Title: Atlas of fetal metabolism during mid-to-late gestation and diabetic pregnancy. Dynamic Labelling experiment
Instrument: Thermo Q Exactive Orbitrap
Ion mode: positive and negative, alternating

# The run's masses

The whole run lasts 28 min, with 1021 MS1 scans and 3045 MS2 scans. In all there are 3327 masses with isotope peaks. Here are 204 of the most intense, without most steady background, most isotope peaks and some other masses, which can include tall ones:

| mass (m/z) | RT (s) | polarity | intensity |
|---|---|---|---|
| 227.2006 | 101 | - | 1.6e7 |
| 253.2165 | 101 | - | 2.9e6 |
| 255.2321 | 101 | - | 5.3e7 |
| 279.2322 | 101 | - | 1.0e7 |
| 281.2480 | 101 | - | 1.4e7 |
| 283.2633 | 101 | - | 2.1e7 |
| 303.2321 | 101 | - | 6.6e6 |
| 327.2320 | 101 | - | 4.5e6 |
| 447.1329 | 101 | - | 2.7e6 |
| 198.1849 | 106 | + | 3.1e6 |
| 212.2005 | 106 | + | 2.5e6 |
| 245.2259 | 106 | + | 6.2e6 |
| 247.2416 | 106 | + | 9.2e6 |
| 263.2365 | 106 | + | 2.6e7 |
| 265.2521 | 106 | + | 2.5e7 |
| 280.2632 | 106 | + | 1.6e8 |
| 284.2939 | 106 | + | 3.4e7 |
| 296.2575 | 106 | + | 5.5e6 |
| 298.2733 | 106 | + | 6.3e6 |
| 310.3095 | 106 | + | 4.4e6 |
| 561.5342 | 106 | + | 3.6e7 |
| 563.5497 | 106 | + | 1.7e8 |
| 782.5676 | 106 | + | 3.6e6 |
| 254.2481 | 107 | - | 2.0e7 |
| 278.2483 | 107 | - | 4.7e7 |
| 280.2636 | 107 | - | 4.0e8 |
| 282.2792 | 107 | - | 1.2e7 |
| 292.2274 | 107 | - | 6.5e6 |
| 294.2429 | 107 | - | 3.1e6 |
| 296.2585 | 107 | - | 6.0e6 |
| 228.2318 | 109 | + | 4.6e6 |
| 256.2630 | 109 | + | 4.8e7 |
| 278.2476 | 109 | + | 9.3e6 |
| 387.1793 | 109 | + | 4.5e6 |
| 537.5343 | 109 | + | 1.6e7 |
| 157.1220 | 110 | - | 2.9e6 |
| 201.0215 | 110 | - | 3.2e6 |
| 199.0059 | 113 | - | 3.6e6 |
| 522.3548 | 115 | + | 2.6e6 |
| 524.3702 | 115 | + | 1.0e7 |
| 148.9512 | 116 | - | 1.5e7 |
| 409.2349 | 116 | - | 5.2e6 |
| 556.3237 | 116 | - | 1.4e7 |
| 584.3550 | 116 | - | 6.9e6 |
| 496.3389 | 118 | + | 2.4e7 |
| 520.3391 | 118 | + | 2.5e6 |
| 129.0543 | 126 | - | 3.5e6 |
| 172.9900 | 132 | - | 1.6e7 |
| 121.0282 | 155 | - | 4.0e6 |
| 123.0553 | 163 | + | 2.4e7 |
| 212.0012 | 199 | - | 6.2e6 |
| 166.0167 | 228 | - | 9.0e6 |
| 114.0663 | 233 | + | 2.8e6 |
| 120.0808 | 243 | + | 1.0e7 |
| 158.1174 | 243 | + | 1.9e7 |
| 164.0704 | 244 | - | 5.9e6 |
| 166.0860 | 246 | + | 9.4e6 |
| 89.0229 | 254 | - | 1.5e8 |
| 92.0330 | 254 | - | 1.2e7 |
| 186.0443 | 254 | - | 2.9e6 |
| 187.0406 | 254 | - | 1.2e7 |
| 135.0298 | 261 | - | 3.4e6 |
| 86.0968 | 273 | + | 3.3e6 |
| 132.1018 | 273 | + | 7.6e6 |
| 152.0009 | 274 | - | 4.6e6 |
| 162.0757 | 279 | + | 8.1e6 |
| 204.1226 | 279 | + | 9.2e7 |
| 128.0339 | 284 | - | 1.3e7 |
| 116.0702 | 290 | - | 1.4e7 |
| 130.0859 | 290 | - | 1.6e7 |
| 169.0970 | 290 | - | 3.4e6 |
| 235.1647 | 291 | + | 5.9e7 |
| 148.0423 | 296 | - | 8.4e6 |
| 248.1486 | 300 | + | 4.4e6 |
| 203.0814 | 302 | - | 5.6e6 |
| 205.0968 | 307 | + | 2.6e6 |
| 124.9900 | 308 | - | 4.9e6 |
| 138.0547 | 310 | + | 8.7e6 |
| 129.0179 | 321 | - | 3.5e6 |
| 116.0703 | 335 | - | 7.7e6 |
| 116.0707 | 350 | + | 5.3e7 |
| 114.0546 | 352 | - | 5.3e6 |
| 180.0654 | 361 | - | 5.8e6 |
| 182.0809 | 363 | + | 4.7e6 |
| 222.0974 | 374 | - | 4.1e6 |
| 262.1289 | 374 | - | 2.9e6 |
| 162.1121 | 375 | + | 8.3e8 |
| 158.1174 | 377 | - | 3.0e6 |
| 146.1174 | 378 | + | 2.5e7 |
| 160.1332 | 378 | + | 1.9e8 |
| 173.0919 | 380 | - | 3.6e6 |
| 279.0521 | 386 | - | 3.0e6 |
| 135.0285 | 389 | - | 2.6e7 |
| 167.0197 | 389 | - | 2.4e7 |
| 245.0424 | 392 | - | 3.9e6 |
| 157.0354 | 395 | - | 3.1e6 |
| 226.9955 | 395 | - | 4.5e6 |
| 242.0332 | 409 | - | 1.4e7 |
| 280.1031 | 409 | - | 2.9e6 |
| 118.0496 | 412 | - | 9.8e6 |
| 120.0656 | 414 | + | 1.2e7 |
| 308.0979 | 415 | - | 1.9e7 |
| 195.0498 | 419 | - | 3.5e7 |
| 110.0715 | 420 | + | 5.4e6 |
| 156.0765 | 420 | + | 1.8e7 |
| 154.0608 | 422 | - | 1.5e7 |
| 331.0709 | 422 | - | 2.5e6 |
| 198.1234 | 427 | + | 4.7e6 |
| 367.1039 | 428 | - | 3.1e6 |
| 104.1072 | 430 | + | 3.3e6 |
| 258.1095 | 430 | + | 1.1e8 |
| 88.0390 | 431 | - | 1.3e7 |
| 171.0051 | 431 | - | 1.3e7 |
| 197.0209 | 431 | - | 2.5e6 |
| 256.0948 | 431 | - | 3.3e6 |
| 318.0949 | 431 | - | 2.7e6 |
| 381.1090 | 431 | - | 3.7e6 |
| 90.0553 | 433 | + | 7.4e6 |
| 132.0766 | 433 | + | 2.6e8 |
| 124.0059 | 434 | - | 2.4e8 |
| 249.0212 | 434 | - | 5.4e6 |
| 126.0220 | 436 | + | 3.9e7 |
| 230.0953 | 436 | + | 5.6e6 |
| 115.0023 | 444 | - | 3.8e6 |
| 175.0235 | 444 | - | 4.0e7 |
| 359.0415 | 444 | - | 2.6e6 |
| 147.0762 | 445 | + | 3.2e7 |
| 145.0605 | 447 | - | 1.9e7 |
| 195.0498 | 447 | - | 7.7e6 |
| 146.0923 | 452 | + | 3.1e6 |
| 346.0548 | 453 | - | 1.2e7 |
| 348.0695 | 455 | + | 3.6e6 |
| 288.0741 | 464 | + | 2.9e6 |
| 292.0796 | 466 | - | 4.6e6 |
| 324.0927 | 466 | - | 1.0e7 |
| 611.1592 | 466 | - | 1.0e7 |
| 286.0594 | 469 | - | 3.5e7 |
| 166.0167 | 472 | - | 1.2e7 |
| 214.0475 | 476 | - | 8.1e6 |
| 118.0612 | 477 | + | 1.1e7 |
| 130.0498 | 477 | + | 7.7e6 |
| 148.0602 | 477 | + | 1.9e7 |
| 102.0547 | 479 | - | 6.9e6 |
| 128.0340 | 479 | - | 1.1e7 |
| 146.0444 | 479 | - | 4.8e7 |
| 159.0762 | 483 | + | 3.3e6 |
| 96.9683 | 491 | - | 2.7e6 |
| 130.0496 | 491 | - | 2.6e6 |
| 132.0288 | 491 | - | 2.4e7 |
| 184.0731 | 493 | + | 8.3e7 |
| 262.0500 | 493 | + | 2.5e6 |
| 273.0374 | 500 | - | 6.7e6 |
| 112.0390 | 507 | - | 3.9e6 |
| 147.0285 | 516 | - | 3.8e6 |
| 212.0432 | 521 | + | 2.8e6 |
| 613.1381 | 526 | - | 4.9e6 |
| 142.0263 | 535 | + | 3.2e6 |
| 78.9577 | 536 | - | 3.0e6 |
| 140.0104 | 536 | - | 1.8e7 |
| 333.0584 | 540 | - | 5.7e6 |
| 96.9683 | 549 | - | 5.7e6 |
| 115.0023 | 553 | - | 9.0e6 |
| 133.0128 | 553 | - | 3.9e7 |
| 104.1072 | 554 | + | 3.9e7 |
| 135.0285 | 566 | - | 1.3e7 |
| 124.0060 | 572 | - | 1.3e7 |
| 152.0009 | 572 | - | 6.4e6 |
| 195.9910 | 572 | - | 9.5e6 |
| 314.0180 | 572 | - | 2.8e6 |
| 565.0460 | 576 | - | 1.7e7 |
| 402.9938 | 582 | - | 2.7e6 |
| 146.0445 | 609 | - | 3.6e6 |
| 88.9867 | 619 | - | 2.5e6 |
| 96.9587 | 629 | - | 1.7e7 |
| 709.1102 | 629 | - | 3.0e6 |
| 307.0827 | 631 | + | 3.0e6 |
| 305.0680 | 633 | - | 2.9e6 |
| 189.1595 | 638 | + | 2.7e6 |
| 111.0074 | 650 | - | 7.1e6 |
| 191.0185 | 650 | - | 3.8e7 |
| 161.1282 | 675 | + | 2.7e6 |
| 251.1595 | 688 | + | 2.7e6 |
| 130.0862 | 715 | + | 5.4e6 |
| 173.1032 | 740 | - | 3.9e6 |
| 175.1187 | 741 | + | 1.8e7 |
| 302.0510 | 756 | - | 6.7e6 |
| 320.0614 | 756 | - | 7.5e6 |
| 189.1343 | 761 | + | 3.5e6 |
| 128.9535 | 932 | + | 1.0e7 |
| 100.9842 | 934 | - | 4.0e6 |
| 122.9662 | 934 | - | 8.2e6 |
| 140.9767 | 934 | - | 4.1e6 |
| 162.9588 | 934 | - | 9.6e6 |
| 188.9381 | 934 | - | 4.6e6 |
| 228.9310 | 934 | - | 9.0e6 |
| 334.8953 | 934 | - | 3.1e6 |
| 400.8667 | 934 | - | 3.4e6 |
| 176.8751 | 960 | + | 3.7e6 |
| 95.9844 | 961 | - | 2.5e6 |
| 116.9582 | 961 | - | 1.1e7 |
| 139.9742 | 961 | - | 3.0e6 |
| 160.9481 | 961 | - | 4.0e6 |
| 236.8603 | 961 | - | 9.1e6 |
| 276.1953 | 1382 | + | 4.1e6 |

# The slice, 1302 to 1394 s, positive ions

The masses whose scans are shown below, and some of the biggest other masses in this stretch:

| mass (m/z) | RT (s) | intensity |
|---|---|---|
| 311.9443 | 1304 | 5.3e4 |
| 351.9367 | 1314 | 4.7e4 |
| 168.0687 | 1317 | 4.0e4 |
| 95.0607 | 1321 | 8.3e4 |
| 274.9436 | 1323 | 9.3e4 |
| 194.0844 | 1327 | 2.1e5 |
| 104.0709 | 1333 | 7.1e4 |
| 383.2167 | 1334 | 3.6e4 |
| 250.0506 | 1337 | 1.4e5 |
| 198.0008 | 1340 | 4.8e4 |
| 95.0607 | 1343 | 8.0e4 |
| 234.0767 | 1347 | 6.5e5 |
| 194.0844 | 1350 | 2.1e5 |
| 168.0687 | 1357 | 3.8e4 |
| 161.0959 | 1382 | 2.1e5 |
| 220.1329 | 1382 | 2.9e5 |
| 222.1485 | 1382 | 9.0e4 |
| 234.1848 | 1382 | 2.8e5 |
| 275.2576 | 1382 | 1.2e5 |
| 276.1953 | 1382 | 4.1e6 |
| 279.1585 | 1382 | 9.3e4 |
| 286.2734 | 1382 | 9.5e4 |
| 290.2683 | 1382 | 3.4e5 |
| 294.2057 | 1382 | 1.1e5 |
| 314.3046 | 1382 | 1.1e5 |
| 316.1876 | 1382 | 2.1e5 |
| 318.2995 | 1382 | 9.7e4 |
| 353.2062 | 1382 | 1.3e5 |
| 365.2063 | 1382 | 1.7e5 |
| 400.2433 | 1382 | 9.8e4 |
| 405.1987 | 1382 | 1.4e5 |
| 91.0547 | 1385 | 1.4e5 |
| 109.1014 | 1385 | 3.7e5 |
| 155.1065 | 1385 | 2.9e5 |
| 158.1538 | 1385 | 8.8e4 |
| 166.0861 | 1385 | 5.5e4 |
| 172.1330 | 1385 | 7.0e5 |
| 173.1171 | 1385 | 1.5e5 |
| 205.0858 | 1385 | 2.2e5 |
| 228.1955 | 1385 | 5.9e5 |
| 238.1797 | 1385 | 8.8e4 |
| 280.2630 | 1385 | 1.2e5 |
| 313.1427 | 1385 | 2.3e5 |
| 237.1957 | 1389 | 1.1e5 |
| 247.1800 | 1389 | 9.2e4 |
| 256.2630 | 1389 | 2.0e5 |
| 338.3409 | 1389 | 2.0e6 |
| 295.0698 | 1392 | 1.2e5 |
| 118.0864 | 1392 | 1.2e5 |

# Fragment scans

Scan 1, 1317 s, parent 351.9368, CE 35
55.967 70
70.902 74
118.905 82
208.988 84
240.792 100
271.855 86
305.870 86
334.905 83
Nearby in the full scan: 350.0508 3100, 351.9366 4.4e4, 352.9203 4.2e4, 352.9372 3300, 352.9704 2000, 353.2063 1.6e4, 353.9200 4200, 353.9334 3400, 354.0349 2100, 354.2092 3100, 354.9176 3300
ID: Likely inorganic or metal-containing ion. Confidence 0.65.

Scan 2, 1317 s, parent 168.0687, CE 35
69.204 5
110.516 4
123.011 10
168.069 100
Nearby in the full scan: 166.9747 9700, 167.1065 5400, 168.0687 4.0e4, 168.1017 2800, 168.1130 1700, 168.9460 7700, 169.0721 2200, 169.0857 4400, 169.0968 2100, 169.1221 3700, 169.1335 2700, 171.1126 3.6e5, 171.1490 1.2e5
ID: The ion is C5H14NO3S+. May be an in-source fragment. Confidence 0.92.
Fragment ions:
123.011 C3H7O3S+ (C2H7N lost)
168.069 C5H14NO3S+ (precursor)

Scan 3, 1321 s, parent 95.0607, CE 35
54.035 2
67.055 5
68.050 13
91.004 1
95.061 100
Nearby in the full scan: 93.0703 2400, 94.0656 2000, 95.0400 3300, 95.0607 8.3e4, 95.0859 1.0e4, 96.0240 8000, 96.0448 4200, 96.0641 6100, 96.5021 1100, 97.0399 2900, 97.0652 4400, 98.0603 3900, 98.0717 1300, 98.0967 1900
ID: Likely formula C5H6N2 ([M+H]+, ion C5H7N2+). Confidence 0.75.
Ranked candidates for C5H6N2 [M+H]+:
2-methylpyrazine, Cc1cnccn1 0.18
1-Vinylimidazole, C=Cn1ccnc1 0.07
something else 0.75
Fragment ions:
54.035 C3H4N+ (C2H3N lost)
68.050 C4H6N+ (HCN lost)
95.061 C5H7N2+ (precursor)

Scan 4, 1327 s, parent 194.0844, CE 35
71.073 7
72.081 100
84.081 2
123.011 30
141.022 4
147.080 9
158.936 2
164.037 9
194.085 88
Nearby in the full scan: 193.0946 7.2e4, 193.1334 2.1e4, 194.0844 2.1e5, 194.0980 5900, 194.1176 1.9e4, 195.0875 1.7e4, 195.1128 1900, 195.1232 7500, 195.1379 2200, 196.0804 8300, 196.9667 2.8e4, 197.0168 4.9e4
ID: Ion formula probably C7H16NO3S+. Confidence 0.77.
Fragment ions:
72.081 C4H10N+
123.011 C3H7O3S+ (C4H9N lost)
164.037 C5H10NO3S+ (C2H6 lost)
194.085 C7H16NO3S+ (precursor)

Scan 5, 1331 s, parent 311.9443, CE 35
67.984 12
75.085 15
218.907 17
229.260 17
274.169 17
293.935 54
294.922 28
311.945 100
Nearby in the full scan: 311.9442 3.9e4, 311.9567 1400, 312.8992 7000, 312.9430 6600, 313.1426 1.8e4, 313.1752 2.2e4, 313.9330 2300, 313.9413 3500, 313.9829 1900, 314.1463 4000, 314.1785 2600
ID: Likely inorganic or metal-containing ion. Confidence 0.80.

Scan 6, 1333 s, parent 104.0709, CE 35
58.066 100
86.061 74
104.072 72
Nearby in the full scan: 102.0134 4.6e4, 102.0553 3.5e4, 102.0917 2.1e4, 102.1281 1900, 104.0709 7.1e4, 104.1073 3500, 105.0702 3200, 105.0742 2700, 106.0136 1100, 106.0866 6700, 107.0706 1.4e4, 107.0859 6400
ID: Tentatively 3-aminoisobutanoic acid, CC(CN)C(=O)O or a related isomer (C4H9NO2, [M+H]+). Confidence 0.58.
Ranked candidates for C4H9NO2 [M+H]+:
3-aminoisobutanoic acid, CC(CN)C(=O)O 0.50
something else 0.50
Fragment ions:
58.066 C3H8N+ (CH2O2 lost)
86.061 C4H8NO+ (H2O lost)
104.072 C4H10NO2+ (precursor)

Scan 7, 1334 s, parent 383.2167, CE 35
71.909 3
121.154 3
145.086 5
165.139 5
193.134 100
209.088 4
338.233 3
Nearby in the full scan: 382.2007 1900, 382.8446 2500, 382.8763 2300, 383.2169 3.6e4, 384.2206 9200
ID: Fragments with one fitting formula: 145.086 C7H13O3+. Candidate ion formulas, none certain: C19H31N2O6+, score 0.49. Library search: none.

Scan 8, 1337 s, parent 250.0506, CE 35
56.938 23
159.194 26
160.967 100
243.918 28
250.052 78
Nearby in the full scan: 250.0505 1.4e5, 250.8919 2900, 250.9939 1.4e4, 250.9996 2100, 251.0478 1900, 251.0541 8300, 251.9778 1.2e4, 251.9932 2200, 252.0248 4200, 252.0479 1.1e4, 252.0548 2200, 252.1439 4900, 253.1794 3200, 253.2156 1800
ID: Likely inorganic or metal-containing ion. Confidence 0.65.

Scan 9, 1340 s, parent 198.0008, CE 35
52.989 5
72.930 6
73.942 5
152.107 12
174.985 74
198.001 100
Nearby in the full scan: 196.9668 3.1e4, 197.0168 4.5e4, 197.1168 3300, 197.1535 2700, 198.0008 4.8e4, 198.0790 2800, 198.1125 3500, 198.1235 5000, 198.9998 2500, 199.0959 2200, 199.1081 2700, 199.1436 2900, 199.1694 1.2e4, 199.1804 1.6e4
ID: Likely inorganic or metal-containing ion. Confidence 0.65.

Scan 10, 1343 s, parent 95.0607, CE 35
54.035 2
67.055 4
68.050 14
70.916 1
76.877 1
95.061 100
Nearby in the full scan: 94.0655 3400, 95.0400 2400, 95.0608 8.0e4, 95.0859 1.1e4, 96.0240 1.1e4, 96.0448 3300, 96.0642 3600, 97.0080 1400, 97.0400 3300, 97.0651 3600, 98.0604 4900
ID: Likely formula C5H6N2 ([M+H]+, ion C5H7N2+). Confidence 0.75.
Ranked candidates for C5H6N2 [M+H]+:
2-methylpyrazine, Cc1cnccn1 0.18
1-Vinylimidazole, C=Cn1ccnc1 0.07
something else 0.75
Fragment ions:
54.035 C3H4N+ (C2H3N lost)
68.050 C4H6N+ (HCN lost)
95.061 C5H7N2+ (precursor)

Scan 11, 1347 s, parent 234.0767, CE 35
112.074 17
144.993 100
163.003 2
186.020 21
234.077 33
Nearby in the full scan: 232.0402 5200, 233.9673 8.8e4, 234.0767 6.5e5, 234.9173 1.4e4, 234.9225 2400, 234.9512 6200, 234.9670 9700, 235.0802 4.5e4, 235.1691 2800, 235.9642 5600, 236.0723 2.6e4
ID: [M+Na]+ of C7H17NO4S; best candidate, uncertain: C[N+](C)(CCO)CCCS(=O)(=O)[O-]. Confidence 0.52. Likely class: Organic sulfonic acids and derivatives.
Ranked candidates for C7H17NO4S [M+Na]+:
C[N+](C)(CCO)CCCS(=O)(=O)[O-] 0.52
something else 0.48
Fragment ions:
112.074 C4H11NNaO+
144.993 C3H6NaO3S+ (C4H11NO lost)
234.077 C7H17NNaO4S+ (precursor)

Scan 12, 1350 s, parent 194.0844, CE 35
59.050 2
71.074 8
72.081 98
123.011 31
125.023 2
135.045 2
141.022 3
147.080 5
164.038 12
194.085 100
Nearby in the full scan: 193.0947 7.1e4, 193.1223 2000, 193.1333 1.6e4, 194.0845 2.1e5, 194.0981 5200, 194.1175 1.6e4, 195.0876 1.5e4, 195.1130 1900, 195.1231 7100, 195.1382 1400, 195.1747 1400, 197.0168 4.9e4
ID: Ion formula probably C7H16NO3S+. Confidence 0.77.
Fragment ions:
72.081 C4H10N+
123.011 C3H7O3S+ (C4H9N lost)
164.038 C5H10NO3S+ (C2H6 lost)
194.085 C7H16NO3S+ (precursor)

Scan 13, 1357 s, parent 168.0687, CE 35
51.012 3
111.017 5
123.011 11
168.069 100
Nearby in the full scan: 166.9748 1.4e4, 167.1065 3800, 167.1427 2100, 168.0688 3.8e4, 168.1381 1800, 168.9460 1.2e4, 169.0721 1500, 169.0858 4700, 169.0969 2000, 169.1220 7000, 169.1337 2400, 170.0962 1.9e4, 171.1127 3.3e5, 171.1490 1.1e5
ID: The ion is C5H14NO3S+. May be an in-source fragment. Confidence 0.91.
Fragment ions:
123.011 C3H7O3S+ (C2H7N lost)
168.069 C5H14NO3S+ (precursor)

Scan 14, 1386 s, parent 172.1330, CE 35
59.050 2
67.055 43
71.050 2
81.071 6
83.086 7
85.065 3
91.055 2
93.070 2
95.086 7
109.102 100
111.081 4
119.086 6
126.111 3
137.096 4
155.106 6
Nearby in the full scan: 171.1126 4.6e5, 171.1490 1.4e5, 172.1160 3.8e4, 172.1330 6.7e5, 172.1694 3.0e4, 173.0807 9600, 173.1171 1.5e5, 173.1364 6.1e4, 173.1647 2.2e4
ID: Likely formula C9H14O2 ([M+NH4]+, ion C9H18NO2+). Confidence 0.81.
Fragment ions:
67.055 C5H7+
81.071 C6H9+ (C3H9NO2 lost)
83.086 C6H11+ (C3H7NO2 lost)
95.086 C7H11+ (C2H7NO2 lost)
109.102 C8H13+ (CH5NO2 lost)
119.086 C9H11+ (2 H2O + NH3 lost)
137.096 C9H13O+ (H2O + NH3 lost)
155.106 C9H15O2+ (NH3 lost)

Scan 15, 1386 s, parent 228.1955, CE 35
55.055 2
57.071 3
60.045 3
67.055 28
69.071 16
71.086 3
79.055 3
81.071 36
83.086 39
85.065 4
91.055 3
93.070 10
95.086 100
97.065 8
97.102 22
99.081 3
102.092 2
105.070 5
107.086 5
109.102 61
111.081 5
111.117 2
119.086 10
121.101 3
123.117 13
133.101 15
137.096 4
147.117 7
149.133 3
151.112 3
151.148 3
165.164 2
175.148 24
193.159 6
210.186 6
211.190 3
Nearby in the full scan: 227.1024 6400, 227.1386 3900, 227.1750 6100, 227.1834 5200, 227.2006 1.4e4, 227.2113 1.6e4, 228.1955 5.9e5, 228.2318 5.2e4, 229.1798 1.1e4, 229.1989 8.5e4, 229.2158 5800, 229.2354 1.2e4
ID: The ion is C13H26NO2+. Confidence 1.00. Likely class: Fatty Acyls.
Fragment ions:
67.055 C5H7+
69.071 C5H9+
81.071 C6H9+
83.086 C6H11+
93.070 C7H9+
95.086 C7H11+
97.065 C6H9O+
97.102 C7H13+
105.070 C8H9+
107.086 C8H11+
109.102 C8H13+
111.081 C7H11O+
119.086 C9H11+
123.117 C9H15+
133.101 C10H13+
147.117 C11H15+
175.148 C13H19+ (2 H2O + NH3 lost)
193.159 C13H21O+ (H2O + NH3 lost)
210.186 C13H24NO+ (H2O lost)

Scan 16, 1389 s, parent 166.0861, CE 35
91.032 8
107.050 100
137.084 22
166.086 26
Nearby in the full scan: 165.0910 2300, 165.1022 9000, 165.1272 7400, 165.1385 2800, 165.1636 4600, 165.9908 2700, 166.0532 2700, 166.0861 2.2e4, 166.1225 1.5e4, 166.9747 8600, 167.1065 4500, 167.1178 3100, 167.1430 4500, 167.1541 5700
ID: Likely formula C9H11NO2 ([M+H]+, ion C9H12NO2+). Confidence 0.81.
Ranked candidates for C9H11NO2 [M+H]+:
3-amino-3-phenylpropionic acid, NC(CC(=O)O)c1ccccc1 0.32
something else 0.68
Fragment ions:
107.050 C7H7O+ (C2H5NO lost)
137.084 C8H11NO+•
166.086 C9H12NO2+ (precursor)

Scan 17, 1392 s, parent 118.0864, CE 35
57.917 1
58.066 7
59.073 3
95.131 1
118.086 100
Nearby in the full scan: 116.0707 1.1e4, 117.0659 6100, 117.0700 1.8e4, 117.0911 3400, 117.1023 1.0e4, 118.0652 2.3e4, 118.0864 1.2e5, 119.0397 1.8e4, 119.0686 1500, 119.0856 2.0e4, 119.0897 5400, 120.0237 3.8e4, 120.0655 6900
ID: The ion is C5H12NO2+. Confidence 0.92. Likely class: Carboxylic acids and derivatives.
Fragment ions:
58.066 C3H8N+ (C2H4O2 lost)
118.086 C5H12NO2+ (precursor)

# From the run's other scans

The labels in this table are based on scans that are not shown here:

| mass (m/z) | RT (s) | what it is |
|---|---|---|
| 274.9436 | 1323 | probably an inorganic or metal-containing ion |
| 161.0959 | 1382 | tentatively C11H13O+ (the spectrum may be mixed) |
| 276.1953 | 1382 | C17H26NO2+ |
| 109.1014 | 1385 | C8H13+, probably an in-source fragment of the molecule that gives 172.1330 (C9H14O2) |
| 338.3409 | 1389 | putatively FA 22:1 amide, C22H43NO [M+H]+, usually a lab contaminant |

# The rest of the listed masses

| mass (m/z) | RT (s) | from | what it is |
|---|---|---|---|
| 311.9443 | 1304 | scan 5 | probably an inorganic or metal-containing ion |
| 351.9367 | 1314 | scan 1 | probably an inorganic or metal-containing ion |
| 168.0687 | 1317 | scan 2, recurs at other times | probably C5H14NO3S+ (perhaps background, or a peak's tail) |
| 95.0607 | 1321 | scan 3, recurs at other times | probably C5H6N2 [M+H]+ (perhaps background, or a peak's tail) |
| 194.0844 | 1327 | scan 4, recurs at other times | tentatively C7H16NO3S+ (perhaps background, or a peak's tail) |
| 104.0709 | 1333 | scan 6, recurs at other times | tentatively 3-aminoisobutanoic acid or an isomer, C4H9NO2 [M+H]+ (perhaps background, or a peak's tail) |
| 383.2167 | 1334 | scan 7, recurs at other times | unknown (perhaps background, or a peak's tail) |
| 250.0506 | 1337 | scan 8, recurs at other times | probably an inorganic or metal-containing ion (perhaps background, or a peak's tail) |
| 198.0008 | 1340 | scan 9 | probably an inorganic or metal-containing ion |
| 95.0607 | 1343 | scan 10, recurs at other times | probably C5H6N2 [M+H]+ (perhaps background, or a peak's tail) |
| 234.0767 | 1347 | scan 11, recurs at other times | tentatively C[N+](C)(CCO)CCCS(=O)(=O)[O-], C7H17NO4S [M+Na]+, usually a lab contaminant (perhaps background, or a peak's tail) |
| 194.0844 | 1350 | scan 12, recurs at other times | tentatively C7H16NO3S+ (perhaps background, or a peak's tail) |
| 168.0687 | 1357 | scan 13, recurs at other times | probably C5H14NO3S+ (perhaps background, or a peak's tail) |
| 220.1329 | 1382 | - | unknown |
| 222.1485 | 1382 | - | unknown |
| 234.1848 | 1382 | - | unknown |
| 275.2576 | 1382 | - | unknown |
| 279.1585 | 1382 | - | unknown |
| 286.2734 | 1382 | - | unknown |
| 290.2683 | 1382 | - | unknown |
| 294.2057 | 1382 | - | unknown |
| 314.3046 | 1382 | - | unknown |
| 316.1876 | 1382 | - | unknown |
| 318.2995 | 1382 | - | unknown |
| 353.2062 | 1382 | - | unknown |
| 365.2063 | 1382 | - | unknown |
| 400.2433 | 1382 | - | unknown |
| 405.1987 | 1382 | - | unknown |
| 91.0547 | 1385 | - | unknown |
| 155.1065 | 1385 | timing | probably [M+H]+ of the molecule that gives 172.1330 (C9H14O2) |
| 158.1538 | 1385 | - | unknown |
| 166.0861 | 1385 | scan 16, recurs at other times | probably C9H11NO2 [M+H]+ (perhaps background, or a peak's tail) |
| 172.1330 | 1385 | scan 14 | probably C9H14O2 [M+NH4]+ |
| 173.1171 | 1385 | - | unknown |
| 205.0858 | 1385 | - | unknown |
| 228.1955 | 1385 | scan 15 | C13H26NO2+ |
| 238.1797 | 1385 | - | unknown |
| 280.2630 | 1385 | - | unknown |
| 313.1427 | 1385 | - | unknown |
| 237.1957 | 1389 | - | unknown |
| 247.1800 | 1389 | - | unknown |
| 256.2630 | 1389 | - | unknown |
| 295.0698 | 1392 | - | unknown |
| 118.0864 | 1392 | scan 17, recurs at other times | C5H12NO2+ (perhaps background, or a peak's tail) |

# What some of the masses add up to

- At 1385 s, 3 masses probably come from one molecule, C9H14O2: 172.1330 [M+NH4]+, 155.1065 [M+H]+ and 109.1014 fragment.